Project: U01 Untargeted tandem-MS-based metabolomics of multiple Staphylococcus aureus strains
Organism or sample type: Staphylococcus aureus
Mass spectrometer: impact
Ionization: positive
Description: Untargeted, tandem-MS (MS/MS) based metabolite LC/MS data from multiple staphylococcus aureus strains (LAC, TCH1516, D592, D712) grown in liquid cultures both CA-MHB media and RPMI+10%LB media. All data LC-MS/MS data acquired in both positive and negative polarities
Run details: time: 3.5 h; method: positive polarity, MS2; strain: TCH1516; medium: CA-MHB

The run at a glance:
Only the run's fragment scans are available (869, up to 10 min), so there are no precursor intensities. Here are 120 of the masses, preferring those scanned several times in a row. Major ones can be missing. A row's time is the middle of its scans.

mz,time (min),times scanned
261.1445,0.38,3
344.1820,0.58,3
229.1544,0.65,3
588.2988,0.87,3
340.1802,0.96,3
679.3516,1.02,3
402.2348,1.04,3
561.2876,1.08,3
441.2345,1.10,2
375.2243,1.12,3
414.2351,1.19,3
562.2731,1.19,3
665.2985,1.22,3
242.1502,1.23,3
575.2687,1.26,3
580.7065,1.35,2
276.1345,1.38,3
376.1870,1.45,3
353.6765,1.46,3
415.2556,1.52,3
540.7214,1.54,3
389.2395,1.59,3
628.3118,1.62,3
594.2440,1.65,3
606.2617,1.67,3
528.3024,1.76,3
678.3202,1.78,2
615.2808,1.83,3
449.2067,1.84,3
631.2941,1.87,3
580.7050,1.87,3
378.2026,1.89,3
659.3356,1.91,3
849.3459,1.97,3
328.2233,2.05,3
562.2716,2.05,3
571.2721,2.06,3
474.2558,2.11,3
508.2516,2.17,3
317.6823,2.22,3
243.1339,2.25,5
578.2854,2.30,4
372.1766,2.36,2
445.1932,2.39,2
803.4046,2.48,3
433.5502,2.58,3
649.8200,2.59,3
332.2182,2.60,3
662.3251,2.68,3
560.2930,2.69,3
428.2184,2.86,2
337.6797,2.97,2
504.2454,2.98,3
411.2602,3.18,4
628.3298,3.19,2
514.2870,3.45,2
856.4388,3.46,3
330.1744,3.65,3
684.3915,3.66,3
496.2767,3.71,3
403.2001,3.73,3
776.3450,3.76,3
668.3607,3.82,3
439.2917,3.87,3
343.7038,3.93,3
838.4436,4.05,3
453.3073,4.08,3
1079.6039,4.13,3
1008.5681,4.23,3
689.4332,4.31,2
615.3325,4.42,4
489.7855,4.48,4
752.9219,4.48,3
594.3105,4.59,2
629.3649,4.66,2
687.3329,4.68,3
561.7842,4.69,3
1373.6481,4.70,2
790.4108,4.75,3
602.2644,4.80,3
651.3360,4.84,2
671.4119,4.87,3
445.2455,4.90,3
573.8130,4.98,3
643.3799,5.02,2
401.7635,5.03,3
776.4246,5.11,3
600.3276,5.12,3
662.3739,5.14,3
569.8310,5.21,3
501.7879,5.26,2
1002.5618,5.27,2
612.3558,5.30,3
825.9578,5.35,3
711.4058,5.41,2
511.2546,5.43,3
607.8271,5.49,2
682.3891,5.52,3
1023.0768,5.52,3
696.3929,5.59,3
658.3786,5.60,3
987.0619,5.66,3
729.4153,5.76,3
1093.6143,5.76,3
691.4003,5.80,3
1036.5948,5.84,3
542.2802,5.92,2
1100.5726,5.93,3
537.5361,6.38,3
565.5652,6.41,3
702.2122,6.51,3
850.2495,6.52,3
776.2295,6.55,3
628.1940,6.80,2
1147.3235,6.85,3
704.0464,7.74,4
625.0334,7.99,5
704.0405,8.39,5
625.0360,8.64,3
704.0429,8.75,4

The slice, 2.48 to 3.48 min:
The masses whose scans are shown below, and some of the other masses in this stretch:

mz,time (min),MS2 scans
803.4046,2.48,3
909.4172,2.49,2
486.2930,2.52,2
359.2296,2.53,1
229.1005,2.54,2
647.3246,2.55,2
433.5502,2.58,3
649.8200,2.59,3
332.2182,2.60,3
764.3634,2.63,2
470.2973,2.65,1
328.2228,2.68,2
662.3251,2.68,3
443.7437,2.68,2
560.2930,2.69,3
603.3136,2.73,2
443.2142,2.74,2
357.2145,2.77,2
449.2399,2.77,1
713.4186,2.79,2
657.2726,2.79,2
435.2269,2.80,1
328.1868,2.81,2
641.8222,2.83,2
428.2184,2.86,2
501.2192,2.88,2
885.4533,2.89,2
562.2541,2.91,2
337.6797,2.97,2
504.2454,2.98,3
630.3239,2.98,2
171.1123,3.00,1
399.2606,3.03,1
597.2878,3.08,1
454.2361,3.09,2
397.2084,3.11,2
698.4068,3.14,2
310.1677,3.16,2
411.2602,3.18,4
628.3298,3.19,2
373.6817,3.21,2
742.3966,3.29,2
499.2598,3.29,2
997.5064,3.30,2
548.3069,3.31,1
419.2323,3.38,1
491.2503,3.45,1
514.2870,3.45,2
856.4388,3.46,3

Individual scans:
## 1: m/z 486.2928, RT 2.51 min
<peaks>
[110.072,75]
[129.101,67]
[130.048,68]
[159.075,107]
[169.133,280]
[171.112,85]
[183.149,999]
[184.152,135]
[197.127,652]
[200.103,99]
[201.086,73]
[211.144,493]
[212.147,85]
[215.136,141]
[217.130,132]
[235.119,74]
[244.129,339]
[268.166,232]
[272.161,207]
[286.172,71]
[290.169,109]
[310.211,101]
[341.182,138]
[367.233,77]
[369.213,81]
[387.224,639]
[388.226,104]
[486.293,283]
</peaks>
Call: Ion C22H40N5O7+, likely [M+H]+ of C22H39N5O7; structure open. (p = 0.98). Class: Polypeptides.
Peak assignments:
- 486.293 C22H40N5O7+ (precursor)
- 369.213 C17H29N4O5+
- 367.233 C18H31N4O4+
- 310.211 C16H28N3O3+
- 290.169 C12H24N3O5+
- 286.172 C8H24N5O6+
- 211.144 C11H19N2O2+
- 201.086 C8H13N2O4+
- 200.103 C8H14N3O3+
- 197.127 C10H17N2O2+
- 183.149 C10H19N2O+
- 171.112 C8H15N2O2+
- 169.133 C9H17N2O+
- 159.075 C6H11N2O3+
- 130.048 C5H8NO3+
- 129.101 C6H13N2O+

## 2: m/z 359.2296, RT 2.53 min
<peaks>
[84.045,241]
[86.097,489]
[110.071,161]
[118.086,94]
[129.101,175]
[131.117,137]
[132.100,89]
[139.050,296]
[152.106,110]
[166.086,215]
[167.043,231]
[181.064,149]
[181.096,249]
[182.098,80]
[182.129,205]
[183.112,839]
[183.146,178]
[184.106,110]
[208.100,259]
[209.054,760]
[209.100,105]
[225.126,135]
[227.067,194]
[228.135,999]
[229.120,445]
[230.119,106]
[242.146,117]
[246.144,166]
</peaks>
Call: Ion C16H31N4O5+, likely [M+H]+ of C16H30N4O5; structure open. (p = 0.93). Class: Carboxylic acids and derivatives.
Candidates for C16H30N4O5 [M+H]+, with the chance of each:
- Ile-Gln-Val, CCC(C)C(N)C(=O)NC(CCC(N)=O)C(=O)NC(C(=O)O)C(C)C (0.07)
- Leu-Gln-Val, CC(C)CC(N)C(=O)NC(CCC(N)=O)C(=O)NC(C(=O)O)C(C)C (0.04)
- something else (0.89)
Peak assignments:
- 246.144 C10H20N3O4+
- 184.106 C8H14N3O2+
- 183.112 C9H15N2O2+
- 182.129 C9H16N3O+
- 181.096 C9H13N2O2+
- 181.064 C13H9O+
- 167.043 C7H7N2O3+
- 166.086 C9H12NO2+
- 152.106 C9H14NO+
- 139.050 C6H7N2O2+
- 131.117 C6H15N2O+
- 129.101 C6H13N2O+
- 118.086 C5H12NO2+
- 110.071 C5H8N3+
- 86.097 C5H12N+

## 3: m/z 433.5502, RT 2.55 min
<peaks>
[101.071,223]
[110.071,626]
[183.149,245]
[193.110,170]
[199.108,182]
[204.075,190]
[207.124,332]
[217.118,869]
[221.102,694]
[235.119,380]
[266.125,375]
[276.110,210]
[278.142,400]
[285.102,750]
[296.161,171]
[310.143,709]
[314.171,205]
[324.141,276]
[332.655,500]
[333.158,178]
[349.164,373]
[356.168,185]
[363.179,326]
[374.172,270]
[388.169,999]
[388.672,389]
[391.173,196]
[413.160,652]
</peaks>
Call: Small ions: 101.071 C4H9N2O+.

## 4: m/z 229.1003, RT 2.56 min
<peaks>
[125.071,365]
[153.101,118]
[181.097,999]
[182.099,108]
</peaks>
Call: Tentatively cyclo(methionylpropyl), CSCCC1NC(=O)C2CCCN2C1=O or a related isomer (C10H16N2O2S, [M+H]+). (p = 0.59).
Peak assignments:
- 181.097 C9H13N2O2+ loss of CH4S
- 153.101 C8H13N2O+ loss of C2H4OS
- 125.071 C6H9N2O+

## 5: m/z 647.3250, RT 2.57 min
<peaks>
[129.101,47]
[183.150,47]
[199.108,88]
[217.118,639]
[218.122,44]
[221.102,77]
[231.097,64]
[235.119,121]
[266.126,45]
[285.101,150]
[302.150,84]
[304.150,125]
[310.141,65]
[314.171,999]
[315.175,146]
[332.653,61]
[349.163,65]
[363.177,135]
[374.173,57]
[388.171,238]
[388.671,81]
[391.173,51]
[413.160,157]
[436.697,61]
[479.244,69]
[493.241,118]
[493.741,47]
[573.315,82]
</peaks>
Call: Ion C27H47N6O12+, likely [M+H]+ of C27H46N6O12; structure open. A better scan would help confirm this. (p = 0.88).
Peak assignments:
- 573.315 C26H45N4O10+ loss of CH2N2O2
- 388.171 C16H26N3O8+
- 374.173 C12H28N3O10+
- 310.141 C19H20NO3+
- 304.150 C12H22N3O6+
- 235.119 C11H15N4O2+
- 199.108 C9H15N2O3+
- 129.101 C6H13N2O+

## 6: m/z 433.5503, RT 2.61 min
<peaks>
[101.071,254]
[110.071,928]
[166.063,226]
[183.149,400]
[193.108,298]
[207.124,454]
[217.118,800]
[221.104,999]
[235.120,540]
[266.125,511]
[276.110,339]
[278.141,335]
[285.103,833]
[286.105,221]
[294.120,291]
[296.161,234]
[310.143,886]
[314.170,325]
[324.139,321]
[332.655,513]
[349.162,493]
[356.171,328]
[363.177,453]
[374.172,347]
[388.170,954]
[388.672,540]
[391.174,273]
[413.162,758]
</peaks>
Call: Small ions: 101.071 C4H9N2O+.

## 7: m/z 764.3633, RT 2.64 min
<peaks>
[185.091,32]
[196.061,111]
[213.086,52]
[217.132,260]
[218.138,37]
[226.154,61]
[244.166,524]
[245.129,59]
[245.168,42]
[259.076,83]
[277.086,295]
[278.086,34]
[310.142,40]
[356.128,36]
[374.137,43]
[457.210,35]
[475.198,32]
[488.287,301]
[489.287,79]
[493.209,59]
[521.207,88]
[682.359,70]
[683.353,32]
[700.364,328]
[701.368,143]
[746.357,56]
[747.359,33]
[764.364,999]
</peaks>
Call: Ion C35H54N7O10S+, likely [M+H]+ of C35H53N7O10S; structure open. (p = 0.95).
Peak assignments:
- 764.364 C35H54N7O10S+ (precursor)
- 682.359 C31H52N7O8S+ loss of C4H2O2
- 226.154 C11H20N3O2+
- 217.132 C13H17N2O+
- 185.091 C8H13N2O3+

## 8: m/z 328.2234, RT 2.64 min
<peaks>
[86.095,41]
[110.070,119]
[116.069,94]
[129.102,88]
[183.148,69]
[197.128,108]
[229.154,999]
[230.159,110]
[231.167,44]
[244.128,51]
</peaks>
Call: Ion C16H30N3O4+, likely [M+H]+ of C16H29N3O4; structure open. (p = 0.95).
Peak assignments:
- 244.128 C10H18N3O4+ loss of C6H12
- 231.167 C11H23N2O3+ loss of C5H7NO
- 229.154 C11H21N2O3+ loss of C5H9NO
- 197.128 C10H17N2O2+
- 183.148 C10H19N2O+
- 129.102 C6H13N2O+
- 116.069 C5H10NO2+
- 110.070 C5H8N3+
- 86.095 C5H12N+

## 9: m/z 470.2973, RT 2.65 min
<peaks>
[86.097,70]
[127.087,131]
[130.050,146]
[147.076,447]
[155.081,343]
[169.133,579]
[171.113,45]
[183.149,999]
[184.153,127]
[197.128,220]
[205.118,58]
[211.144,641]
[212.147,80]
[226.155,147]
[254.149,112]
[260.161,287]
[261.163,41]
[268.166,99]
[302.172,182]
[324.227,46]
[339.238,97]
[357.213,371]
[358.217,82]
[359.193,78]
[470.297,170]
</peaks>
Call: Ion C22H40N5O6+, likely [M+H]+ of C22H39N5O6; structure open. (p = 0.98).
Peak assignments:
- 470.297 C22H40N5O6+ (precursor)
- 339.238 C17H31N4O3+
- 324.227 C17H30N3O3+
- 302.172 C13H24N3O5+
- 254.149 C12H20N3O3+
- 226.155 C11H20N3O2+
- 211.144 C11H19N2O2+
- 205.118 C8H17N2O4+
- 197.128 C10H17N2O2+
- 183.149 C10H19N2O+
- 171.113 C8H15N2O2+
- 169.133 C9H17N2O+
- 155.081 C7H11N2O2+
- 147.076 C5H11N2O3+
- 130.050 C5H8NO3+
- 127.087 C6H11N2O+
- 86.097 C5H12N+

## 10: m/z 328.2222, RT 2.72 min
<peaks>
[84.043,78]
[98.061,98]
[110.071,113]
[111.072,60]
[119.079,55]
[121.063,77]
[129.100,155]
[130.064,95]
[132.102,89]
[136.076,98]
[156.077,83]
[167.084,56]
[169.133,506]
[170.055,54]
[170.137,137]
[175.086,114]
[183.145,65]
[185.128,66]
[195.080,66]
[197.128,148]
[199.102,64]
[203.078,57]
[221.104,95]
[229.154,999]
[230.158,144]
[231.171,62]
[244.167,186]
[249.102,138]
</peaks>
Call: Ion C16H30N3O4+, likely [M+H]+ of C16H29N3O4; structure open. (p = 0.99).
Candidates for C16H29N3O4 [M+H]+, with the chance of each:
- Diprotin B, CC(C)CC(NC(=O)C1CCCN1C(=O)C(N)C(C)C)C(=O)O (0.26)
- CCC(C)C(NC(=O)C1CCCN1C(=O)C(N)C(C)C)C(=O)O (0.18)
- something else (0.56)
Peak assignments:
- 229.154 C11H21N2O3+ loss of C5H9NO
- 197.128 C10H17N2O2+
- 185.128 C9H17N2O2+
- 175.086 C10H11N2O+
- 170.055 C6H8N3O3+
- 169.133 C9H17N2O+
- 167.084 C13H11+
- 136.076 C8H10NO+
- 132.102 C6H14NO2+
- 130.064 C9H8N+
- 110.071 C5H8N3+
- 98.061 C5H8NO+
- 84.043 C4H6NO+

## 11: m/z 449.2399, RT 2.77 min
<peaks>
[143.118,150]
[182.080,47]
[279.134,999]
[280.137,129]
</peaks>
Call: Ion C22H33N4O6+, likely [M+H]+ of C22H32N4O6; structure open. (p = 1.00).
Candidates for C22H32N4O6 [M+H]+, with the chance of each:
- CCC(C)C(NC(=O)CN)C(=O)N1CCCC1C(=O)NC(Cc1ccc(O)cc1)C(=O)O (in silico) (0.17)
- CC(N)C(=O)NC(C(=O)N1CCCC1C(=O)NC(Cc1ccc(O)cc1)C(=O)O)C(C)C (in silico) (0.03)
- CC(C)CC(NC(=O)CN)C(=O)N1CCCC1C(=O)NC(Cc1ccc(O)cc1)C(=O)O (in silico) (0.03)
- something else (0.77)
Peak assignments:
- 279.134 C14H19N2O4+
- 182.080 C9H12NO3+
- 143.118 C7H15N2O+

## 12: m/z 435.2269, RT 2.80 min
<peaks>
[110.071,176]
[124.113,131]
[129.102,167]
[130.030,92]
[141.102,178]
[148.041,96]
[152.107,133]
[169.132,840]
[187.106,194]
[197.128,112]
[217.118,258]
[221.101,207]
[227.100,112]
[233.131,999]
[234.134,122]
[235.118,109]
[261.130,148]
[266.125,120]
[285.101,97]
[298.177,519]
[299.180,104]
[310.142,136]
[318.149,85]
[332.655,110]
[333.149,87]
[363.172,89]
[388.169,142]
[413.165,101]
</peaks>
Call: Small ions: 152.107 C9H14NO+, 124.113 C8H14N+.

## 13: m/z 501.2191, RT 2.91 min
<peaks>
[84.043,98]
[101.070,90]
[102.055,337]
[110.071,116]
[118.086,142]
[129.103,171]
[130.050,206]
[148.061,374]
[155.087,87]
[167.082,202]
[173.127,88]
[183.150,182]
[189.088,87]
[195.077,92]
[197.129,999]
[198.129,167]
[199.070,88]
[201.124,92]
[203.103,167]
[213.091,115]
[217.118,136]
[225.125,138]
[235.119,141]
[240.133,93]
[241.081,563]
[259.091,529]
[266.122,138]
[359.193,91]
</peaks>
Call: Ion formula C21H33N4O10+; adduct and structure open. (p = 0.94).
Peak assignments:
- 266.122 C10H20NO7+
- 259.091 C10H15N2O6+
- 241.081 C10H13N2O5+
- 240.133 C11H18N3O3+
- 217.118 C9H17N2O4+
- 213.091 C14H13O2+
- 203.103 C8H15N2O4+
- 199.070 C8H11N2O4+
- 197.129 C10H17N2O2+
- 195.077 C9H11N2O3+
- 173.127 C8H17N2O2+
- 167.082 C8H11N2O2+
- 130.050 C5H8NO3+
- 129.103 C6H13N2O+
- 118.086 C5H12NO2+
- 110.071 C5H8N3+
- 102.055 C4H8NO2+
- 101.070 C4H9N2O+
- 84.043 C4H6NO+

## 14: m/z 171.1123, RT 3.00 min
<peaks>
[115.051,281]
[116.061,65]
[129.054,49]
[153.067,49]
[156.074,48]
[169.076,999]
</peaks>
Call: Ion formula probably C8H15N2O2+. Much of the strong signal is not assigned to this ion.

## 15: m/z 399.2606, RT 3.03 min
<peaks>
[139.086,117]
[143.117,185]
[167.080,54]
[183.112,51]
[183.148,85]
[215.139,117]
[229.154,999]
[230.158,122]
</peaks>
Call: Ion C19H35N4O5+, likely [M+H]+ of C19H34N4O5; structure open. (p = 0.98).
Candidates for C19H34N4O5 [M+H]+, with the chance of each:
- CCC(C)C(NC(=O)C1CCCN1C(=O)C(NC(=O)C(C)N)C(C)C)C(=O)O (0.18)
- something else (0.82)
Peak assignments:
- 229.154 C11H21N2O3+
- 215.139 C10H19N2O3+
- 183.148 C10H19N2O+
- 183.112 C9H15N2O2+
- 167.080 C8H11N2O2+
- 143.117 C7H15N2O+
- 139.086 C7H11N2O+

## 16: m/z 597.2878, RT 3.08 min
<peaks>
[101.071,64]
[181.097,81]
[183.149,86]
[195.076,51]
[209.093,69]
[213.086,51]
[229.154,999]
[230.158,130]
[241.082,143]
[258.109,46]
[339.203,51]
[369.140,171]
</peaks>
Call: Ion C26H41N6O10+, likely [M+H]+ of C26H40N6O10; structure open. (p = 0.96).
Peak assignments:
- 369.140 C15H21N4O7+
- 229.154 C11H21N2O3+
- 209.093 C10H13N2O3+
- 195.076 C9H11N2O3+
- 183.149 C10H19N2O+
- 181.097 C9H13N2O2+
- 101.071 C4H9N2O+

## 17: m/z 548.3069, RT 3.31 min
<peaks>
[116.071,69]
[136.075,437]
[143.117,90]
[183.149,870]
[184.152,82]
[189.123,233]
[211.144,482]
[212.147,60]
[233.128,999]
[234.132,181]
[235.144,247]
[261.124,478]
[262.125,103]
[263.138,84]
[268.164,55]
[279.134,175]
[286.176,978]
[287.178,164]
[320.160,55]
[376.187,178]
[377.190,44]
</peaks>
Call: Ion C27H42N5O7+, likely [M+H]+ of C27H41N5O7; structure open. (p = 0.99). Class: Polypeptides.
Candidates for C27H41N5O7 [M+H]+, with the chance of each:
- CC(C)CC(NC(=O)C1CCCN1C(=O)C(Cc1ccc(O)cc1)NC(=O)C(N)C(C)C)C(=O)NCC(=O)O (in silico) (0.07)
- CC(C)CC(NC(=O)C1CCCN1C(=O)C(NC(=O)C(N)Cc1ccc(O)cc1)C(C)C)C(=O)NCC(=O)O (in silico) (0.03)
- something else (0.90)
Peak assignments:
- 320.160 C16H22N3O4+
- 279.134 C14H19N2O4+
- 268.164 C13H22N3O3+
- 263.138 C14H19N2O3+
- 261.124 C14H17N2O3+
- 235.144 C13H19N2O2+
- 233.128 C13H17N2O2+
- 211.144 C11H19N2O2+
- 189.123 C8H17N2O3+
- 183.149 C10H19N2O+
- 143.117 C7H15N2O+
- 136.075 C8H10NO+
- 116.071 C5H10NO2+

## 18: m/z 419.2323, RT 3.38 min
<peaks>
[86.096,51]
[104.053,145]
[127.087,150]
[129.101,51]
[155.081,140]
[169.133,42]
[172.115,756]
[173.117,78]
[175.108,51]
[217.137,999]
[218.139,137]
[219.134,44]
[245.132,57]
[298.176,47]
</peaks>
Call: Ion C18H35N4O5S+, likely [M+H]+ of C18H34N4O5S; structure open. (p = 0.96).
Candidates for C18H34N4O5S [M+H]+, with the chance of each:
- CSCCC(N)C(=O)NC(CC(C)C)C(=O)NCC(=O)NC(C(=O)O)C(C)C (in silico) (0.07)
- CCC(C)C(NC(=O)C(N)CCSC)C(=O)NCC(=O)NC(C(=O)O)C(C)C (in silico) (0.05)
- something else (0.88)
Peak assignments:
- 245.132 C11H21N2O2S+
- 219.134 C9H19N2O4+
- 217.137 C10H21N2OS+
- 175.108 C7H15N2O3+
- 172.115 C9H18NS+
- 169.133 C9H17N2O+
- 155.081 C7H11N2O2+
- 129.101 C6H13N2O+
- 127.087 C6H11N2O+
- 104.053 C4H10NS+
- 86.096 C5H12N+

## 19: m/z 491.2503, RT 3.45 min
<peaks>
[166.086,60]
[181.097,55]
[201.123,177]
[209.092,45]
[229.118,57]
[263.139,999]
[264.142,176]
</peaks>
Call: Ion formula C24H35N4O7+; adduct and structure open. (p = 1.00).
Peak assignments:
- 263.139 C14H19N2O3+
- 229.118 C10H17N2O4+
- 209.092 C10H13N2O3+
- 201.123 C9H17N2O3+
- 181.097 C9H13N2O2+
- 166.086 C9H12NO2+

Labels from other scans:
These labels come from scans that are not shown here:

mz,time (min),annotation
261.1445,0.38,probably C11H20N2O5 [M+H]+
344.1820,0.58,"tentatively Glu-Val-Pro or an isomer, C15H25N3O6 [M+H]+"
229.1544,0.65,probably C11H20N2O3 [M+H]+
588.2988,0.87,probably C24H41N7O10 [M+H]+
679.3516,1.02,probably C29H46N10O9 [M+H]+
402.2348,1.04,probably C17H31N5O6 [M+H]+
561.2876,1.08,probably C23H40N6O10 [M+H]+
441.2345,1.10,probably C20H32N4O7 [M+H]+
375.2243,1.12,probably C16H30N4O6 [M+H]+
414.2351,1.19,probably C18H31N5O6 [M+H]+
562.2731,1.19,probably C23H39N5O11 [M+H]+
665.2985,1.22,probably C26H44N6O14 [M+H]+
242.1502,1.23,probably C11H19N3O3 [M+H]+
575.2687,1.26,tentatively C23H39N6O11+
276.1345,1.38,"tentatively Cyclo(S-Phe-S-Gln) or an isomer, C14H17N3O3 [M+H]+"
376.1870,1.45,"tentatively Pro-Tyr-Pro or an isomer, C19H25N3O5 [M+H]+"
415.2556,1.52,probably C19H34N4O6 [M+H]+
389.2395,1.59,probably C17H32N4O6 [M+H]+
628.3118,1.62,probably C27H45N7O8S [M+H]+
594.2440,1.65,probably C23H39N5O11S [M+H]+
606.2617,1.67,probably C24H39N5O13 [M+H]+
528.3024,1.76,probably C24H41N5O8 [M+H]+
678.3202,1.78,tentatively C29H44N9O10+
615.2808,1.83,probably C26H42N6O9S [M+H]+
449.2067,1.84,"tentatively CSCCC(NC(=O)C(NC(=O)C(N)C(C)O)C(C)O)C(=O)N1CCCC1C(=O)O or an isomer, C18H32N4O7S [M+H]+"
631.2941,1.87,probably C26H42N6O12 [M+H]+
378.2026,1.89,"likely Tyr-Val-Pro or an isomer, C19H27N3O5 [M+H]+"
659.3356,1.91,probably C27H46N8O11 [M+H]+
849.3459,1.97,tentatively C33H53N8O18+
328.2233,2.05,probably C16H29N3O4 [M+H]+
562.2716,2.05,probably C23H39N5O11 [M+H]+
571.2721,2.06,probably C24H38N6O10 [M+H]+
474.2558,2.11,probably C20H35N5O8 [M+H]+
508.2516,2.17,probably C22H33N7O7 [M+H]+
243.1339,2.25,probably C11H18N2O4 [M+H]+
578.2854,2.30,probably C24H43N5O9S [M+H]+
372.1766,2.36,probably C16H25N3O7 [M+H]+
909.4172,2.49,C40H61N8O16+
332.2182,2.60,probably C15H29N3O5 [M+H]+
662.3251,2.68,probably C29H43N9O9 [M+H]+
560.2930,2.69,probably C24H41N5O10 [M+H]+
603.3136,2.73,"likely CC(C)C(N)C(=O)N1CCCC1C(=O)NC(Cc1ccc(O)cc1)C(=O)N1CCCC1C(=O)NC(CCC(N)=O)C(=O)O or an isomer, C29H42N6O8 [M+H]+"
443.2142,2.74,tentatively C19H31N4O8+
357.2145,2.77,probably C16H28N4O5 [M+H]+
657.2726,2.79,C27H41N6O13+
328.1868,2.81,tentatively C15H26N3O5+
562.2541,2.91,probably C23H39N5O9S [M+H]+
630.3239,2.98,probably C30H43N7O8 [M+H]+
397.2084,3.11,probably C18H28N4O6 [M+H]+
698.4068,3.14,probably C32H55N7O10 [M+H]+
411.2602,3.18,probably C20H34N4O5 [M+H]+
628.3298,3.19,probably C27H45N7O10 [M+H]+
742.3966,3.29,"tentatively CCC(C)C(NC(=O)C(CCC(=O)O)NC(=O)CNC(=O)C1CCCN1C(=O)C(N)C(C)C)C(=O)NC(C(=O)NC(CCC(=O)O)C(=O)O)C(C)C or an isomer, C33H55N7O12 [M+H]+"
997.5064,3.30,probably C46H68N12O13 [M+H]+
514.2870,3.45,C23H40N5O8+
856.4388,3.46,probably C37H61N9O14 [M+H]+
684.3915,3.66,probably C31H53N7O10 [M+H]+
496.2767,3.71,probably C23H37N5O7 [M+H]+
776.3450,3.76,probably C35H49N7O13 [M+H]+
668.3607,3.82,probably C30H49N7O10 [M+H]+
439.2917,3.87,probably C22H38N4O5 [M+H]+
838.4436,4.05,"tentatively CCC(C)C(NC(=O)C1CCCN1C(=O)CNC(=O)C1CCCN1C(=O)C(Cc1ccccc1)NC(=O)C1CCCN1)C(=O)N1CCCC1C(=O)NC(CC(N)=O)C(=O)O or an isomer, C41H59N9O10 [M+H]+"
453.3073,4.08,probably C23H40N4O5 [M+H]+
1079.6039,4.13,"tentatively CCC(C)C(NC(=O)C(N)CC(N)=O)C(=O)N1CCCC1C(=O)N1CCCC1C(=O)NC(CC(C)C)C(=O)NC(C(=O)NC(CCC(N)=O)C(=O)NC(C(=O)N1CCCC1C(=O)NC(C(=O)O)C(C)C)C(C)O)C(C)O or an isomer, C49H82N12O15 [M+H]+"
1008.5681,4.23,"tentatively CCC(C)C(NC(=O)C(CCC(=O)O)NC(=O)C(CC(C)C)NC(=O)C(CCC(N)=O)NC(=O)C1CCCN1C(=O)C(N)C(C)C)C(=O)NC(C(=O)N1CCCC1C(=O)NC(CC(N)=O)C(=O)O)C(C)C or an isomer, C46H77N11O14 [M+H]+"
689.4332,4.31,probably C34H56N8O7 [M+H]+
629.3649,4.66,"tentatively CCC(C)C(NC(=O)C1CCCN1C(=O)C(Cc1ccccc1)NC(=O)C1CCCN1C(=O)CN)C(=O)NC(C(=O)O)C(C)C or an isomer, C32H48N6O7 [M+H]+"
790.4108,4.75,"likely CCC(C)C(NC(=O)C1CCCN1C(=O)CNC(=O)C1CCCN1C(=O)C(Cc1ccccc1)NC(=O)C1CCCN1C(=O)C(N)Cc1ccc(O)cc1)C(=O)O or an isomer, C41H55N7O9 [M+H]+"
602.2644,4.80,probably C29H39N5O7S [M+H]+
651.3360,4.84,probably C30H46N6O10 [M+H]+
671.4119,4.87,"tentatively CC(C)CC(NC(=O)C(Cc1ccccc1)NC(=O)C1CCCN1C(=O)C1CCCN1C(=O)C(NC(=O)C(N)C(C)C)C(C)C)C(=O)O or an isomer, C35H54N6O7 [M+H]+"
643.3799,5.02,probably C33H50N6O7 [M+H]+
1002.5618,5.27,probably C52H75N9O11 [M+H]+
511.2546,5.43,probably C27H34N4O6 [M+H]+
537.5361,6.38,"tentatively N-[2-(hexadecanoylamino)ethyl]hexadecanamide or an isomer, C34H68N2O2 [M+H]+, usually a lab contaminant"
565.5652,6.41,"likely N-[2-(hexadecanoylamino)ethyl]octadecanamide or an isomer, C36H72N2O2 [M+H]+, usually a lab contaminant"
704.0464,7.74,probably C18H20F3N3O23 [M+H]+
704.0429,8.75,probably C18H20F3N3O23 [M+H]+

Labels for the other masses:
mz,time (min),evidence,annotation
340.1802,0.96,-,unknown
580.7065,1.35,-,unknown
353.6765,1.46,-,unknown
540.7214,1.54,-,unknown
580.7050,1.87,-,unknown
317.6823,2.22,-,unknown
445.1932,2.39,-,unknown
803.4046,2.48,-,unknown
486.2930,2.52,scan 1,probably C22H39N5O7 [M+H]+
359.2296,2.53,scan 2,probably C16H30N4O5 [M+H]+
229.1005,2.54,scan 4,"tentatively cyclo(methionylpropyl) or an isomer, C10H16N2O2S [M+H]+"
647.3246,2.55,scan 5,probably C27H46N6O12 [M+H]+
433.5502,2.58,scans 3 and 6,unknown
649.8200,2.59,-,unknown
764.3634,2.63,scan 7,probably C35H53N7O10S [M+H]+
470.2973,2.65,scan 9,probably C22H39N5O6 [M+H]+
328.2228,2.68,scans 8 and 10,probably C16H29N3O4 [M+H]+
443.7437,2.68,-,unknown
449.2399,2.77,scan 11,probably C22H32N4O6 [M+H]+
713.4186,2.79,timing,probably [2M+H]+ of the molecule that gives 357.2145 (C16H28N4O5)
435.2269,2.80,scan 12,unknown
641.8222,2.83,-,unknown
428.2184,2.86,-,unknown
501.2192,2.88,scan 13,C21H33N4O10+
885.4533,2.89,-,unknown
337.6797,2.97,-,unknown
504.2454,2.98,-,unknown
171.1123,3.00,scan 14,tentatively C8H15N2O2+ (the spectrum may be mixed)
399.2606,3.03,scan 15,probably C19H34N4O5 [M+H]+
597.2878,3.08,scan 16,probably C26H40N6O10 [M+H]+
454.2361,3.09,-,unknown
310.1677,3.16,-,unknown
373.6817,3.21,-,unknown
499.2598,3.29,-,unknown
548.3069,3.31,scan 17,probably C27H41N5O7 [M+H]+
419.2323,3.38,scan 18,probably C18H34N4O5S [M+H]+
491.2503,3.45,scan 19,C24H35N4O7+
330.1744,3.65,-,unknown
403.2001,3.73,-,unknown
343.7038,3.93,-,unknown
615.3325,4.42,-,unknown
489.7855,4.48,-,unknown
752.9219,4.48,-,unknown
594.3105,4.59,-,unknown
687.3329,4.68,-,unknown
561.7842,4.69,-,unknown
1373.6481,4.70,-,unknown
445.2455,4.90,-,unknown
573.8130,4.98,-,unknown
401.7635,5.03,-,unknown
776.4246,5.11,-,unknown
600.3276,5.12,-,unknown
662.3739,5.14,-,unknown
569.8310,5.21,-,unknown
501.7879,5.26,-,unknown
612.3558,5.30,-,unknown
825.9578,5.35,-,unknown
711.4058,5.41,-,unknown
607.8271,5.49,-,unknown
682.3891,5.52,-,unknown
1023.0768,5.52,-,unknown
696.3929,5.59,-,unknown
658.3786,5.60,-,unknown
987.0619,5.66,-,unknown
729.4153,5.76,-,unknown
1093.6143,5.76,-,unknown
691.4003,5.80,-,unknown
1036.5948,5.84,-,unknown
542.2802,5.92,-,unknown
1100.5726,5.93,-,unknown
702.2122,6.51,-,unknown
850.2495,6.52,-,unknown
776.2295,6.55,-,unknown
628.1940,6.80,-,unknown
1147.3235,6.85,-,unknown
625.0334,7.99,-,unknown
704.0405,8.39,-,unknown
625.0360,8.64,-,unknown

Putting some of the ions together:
- At 2.77 min, 2 masses probably come from one molecule, C16H28N4O5: 357.2145 [M+H]+ and 713.4186 [2M+H]+.